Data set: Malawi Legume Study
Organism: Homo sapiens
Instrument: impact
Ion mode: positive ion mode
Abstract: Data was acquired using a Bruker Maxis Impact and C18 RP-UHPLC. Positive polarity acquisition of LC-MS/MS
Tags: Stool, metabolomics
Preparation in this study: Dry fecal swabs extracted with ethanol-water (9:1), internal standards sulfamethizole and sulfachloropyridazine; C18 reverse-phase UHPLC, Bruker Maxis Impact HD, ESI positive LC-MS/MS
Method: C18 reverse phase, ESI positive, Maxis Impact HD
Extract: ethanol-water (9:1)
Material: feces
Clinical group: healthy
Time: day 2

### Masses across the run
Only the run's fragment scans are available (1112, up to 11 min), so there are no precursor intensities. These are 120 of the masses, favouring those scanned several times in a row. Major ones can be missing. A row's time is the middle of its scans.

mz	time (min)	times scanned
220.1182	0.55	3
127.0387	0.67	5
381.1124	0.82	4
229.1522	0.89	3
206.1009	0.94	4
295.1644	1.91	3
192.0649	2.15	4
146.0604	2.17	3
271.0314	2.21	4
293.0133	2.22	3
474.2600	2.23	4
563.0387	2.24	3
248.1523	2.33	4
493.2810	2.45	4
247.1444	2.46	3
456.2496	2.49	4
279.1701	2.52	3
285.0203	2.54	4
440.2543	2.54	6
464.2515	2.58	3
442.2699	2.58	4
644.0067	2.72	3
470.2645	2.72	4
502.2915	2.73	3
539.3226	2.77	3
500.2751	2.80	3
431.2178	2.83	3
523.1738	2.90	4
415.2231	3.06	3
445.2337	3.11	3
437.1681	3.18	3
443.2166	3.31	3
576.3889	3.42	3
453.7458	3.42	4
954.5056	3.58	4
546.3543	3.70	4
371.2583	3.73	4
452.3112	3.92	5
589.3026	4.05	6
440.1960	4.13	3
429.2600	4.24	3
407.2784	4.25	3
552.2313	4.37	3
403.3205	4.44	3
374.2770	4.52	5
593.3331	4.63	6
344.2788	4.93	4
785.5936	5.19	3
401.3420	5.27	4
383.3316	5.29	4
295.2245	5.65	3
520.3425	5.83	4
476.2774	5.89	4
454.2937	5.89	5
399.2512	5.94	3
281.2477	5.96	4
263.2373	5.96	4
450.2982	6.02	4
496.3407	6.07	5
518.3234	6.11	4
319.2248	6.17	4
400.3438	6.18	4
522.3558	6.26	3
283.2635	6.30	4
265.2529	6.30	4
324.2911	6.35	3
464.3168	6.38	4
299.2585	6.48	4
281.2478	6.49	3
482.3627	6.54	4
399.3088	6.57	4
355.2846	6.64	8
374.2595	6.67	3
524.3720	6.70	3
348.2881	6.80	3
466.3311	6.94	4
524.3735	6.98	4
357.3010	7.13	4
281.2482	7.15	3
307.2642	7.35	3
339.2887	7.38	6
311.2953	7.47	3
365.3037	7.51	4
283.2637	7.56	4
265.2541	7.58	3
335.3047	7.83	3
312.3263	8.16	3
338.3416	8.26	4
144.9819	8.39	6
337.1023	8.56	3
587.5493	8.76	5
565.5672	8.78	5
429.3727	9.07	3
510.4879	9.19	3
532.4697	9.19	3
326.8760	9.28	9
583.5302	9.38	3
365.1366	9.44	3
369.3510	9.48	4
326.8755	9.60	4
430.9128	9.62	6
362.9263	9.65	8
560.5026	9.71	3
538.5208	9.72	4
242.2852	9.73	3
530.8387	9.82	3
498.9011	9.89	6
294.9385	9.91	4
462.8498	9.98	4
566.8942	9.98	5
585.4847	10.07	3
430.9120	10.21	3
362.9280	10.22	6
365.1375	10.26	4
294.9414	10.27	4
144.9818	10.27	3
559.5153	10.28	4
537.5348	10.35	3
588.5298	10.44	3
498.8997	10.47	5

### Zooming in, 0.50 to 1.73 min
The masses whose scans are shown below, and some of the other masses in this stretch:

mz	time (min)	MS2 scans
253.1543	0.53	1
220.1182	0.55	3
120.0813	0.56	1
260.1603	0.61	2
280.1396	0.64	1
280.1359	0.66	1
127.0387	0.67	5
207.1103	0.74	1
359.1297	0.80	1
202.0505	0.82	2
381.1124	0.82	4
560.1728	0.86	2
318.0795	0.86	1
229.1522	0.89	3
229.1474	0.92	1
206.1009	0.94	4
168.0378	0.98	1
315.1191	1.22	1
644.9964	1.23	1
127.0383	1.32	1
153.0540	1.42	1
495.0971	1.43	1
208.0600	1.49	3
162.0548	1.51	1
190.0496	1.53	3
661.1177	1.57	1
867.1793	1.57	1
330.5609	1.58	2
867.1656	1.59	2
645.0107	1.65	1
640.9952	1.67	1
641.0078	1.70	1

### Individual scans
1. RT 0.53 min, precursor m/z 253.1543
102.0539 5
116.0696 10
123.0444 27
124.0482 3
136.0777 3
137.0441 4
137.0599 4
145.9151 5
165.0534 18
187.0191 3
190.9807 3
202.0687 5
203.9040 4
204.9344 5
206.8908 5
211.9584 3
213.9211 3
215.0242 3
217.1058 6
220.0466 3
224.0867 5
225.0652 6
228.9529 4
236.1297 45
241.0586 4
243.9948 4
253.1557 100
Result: Composition C13H21N2O3+; not identified further. This scan alone may not settle the call.

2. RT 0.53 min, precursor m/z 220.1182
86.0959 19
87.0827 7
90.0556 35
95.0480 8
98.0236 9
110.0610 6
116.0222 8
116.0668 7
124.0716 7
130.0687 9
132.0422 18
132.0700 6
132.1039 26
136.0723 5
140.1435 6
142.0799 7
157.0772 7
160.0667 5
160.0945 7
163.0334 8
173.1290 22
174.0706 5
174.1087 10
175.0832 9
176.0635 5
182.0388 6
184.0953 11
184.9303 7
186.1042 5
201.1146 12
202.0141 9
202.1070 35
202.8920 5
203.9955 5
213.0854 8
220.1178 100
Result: C9H18NO5+; most likely C9H17NO5 as [M+H]+. No structure assigned.

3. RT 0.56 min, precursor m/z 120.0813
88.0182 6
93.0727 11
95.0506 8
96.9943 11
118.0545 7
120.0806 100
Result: Composition C8H10N+; not identified further. This scan alone may not settle the call.

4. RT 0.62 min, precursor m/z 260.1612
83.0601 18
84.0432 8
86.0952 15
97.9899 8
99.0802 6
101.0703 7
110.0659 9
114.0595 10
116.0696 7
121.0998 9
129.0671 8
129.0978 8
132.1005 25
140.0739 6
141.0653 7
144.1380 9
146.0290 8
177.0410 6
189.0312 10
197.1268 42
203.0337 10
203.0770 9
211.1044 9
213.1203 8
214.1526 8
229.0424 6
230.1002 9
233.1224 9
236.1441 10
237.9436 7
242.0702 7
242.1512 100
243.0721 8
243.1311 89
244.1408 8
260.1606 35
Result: Ion formula probably C11H22N3O4+.

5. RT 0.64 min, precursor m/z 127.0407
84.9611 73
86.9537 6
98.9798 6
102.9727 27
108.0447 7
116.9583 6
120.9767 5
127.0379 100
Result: Reads as inorganic or metal-containing ion. (p = 0.80)

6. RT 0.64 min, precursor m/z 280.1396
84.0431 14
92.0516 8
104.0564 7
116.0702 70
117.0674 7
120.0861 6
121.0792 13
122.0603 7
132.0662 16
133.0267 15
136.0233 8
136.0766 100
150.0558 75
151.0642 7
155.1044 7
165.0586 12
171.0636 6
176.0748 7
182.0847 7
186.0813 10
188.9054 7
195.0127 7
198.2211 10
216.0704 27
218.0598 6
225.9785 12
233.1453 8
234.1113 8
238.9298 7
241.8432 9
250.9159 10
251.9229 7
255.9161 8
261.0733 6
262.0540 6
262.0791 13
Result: By mass alone: 132.0662 C5H10NO3+. No formula scored well. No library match.

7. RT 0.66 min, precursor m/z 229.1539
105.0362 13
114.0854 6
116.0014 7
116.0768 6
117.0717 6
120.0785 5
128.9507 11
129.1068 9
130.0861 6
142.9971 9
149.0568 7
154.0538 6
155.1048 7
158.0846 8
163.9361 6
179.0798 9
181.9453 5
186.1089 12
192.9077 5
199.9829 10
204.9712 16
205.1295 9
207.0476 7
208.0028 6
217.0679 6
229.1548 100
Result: Ion formula probably C11H21N2O3+. This scan alone may not settle the call.

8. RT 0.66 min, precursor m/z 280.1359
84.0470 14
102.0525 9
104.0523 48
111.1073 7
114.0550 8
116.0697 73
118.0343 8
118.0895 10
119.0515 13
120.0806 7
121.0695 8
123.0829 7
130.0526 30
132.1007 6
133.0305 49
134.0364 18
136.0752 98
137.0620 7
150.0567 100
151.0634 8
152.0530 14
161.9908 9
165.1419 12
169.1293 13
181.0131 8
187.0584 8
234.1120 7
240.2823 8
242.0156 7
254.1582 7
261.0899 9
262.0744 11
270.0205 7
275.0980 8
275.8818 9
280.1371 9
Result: By mass alone: 120.0806 C8H10N+, 114.0550 C5H8NO2+. No formula scored well. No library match.

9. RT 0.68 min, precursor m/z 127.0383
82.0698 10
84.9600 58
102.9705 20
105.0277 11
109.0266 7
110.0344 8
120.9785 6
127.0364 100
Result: Reads as inorganic or metal-containing ion. This scan alone may not settle the call. (p = 0.78)

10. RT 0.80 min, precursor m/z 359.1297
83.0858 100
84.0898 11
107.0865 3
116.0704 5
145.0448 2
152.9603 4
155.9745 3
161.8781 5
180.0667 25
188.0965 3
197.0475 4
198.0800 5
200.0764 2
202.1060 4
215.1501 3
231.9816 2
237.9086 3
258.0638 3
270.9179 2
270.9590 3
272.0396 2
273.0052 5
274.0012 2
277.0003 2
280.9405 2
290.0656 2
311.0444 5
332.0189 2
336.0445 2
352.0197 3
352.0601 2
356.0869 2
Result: Ion formula probably C12H27N2O6S2+. Another ion of the same compound would help confirm this. (p = 0.56).
Peak assignments: 83.0858: C6H11+ | 116.0704: C5H10NO2+ | 180.0667: C9H10NO3+ | 198.0800: C6H16NO4S+

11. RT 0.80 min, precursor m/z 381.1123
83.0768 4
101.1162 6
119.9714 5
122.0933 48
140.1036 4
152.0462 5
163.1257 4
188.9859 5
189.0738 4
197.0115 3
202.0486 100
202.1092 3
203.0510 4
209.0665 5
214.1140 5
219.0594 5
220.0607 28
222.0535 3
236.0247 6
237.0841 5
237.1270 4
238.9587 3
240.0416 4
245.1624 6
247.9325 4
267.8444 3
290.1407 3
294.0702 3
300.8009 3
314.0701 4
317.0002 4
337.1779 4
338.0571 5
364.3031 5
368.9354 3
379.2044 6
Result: Likely Cyclamate, O=S(=O)(O)NC1CCCCC1 (C6H13NO3S, [2M+Na]+). Another ion of the same compound would help confirm this. (p = 0.83).
Peak assignments: 122.0933: C6H13NNa+ | 188.9859: C6H5O5S+ | 209.0665: C8H17O2S2+

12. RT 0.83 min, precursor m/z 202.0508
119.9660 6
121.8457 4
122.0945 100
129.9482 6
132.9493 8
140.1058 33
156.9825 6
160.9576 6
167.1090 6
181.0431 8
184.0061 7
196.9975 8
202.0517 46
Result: Comes out with scan 11, and together they fit one molecule, C6H13NO3S, as [2M+Na]+ there and [M+Na]+ here. Likely Cyclamate, O=S(=O)(O)NC1CCCCC1 (C6H13NO3S, [M+Na]+). This scan alone may not settle the call. (p = 0.86).
Peak assignments: 122.0945: C6H13NNa+ | 202.0517: C6H13NNaO3S+ (precursor)
Structure candidates for C6H13NO3S [M+Na]+, most likely first: Cyclamate, O=S(=O)(O)NC1CCCCC1 0.86 | something else 0.14

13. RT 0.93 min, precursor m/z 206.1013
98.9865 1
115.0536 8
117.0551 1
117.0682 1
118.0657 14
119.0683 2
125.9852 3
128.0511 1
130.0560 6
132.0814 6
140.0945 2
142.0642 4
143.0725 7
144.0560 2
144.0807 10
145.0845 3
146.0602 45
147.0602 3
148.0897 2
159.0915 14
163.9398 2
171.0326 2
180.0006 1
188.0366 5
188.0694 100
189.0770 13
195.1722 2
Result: By mass alone: 144.0807 C10H10N+, 132.0814 C9H10N+, 118.0657 C8H8N+. No formula scored well. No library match.

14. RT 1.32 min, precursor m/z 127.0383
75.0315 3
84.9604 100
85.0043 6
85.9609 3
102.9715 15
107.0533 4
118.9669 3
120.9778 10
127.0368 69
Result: Reads as inorganic or metal-containing ion. (p = 0.80)

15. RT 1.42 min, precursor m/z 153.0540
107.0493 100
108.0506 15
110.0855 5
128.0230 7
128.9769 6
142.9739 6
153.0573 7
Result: C8H9O3+; most likely C8H8O3 as [M+H]+. No structure assigned. (p = 0.78).
Peak assignments: 107.0493: C7H7O+

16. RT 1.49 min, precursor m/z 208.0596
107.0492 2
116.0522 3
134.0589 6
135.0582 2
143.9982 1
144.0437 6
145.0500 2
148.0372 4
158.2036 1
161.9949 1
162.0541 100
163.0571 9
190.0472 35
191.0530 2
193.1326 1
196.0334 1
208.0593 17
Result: Ion formula probably C10H10NO4+. This scan alone may not settle the call.

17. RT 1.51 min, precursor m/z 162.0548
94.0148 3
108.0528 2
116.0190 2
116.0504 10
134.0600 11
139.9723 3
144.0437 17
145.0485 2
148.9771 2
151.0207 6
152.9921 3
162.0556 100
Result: Composition C9H8NO2+; not identified further. This scan alone may not settle the call.

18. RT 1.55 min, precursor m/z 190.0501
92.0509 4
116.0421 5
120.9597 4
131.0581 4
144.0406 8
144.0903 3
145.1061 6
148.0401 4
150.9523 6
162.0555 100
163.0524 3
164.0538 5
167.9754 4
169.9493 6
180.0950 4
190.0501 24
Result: C10H8NO3+; most likely C10H7NO3 as [M+H]+. No structure assigned. This scan alone may not settle the call. (p = 0.78).
Peak assignments: 162.0555: C9H8NO2+ | 190.0501: C10H8NO3+ (precursor)
Structure candidates for C10H7NO3 [M+H]+, most likely first: Kynurenic acid, O=C(O)c1cc(=O)c2ccccc2[nH]1 0.13 | (8-hydroxyquinolin-2-yl) formate, O=COc1ccc2cccc(O)c2n1 0.03 | something else 0.84

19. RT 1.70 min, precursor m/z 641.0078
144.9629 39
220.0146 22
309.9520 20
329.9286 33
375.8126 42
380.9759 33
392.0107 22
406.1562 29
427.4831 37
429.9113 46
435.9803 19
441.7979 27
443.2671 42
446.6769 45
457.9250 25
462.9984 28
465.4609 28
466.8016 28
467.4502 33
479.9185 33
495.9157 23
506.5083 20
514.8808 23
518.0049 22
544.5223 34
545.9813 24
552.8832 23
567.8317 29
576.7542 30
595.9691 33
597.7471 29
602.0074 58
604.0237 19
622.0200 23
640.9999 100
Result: Reads as inorganic or metal-containing ion. (p = 0.65)

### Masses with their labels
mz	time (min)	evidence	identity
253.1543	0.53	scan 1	probably C13H21N2O3+
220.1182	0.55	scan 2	probably C9H17NO5 [M+H]+
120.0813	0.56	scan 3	probably C8H10N+
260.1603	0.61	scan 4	tentatively C11H22N3O4+
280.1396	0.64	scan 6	unknown
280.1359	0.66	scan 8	unknown
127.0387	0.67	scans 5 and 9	probably an inorganic or metal-containing ion
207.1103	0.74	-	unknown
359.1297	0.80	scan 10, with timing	probably [2M+H]+ of the molecule that gives 202.0505 (likely Cyclamate)
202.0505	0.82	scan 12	likely Cyclamate, C6H13NO3S [M+Na]+
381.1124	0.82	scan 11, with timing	probably [2M+Na]+ of the molecule that gives 202.0505 (likely Cyclamate)
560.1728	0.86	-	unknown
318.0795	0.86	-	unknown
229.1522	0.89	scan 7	tentatively C11H21N2O3+
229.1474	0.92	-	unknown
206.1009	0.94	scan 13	unknown
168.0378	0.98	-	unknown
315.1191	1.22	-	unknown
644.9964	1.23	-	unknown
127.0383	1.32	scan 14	probably an inorganic or metal-containing ion
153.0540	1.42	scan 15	probably C8H8O3 [M+H]+
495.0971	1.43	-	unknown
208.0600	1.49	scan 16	tentatively C10H10NO4+
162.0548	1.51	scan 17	probably C9H8NO2+
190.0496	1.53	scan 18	probably C10H7NO3 [M+H]+
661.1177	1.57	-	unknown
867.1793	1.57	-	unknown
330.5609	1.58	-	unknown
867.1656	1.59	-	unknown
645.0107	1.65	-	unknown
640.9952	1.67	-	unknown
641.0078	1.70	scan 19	probably an inorganic or metal-containing ion

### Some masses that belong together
- At 0.82 min, 3 masses probably come from one molecule, likely Cyclamate (C6H13NO3S): 202.0505 [M+Na]+, 359.1297 [2M+H]+ and 381.1124 [2M+Na]+.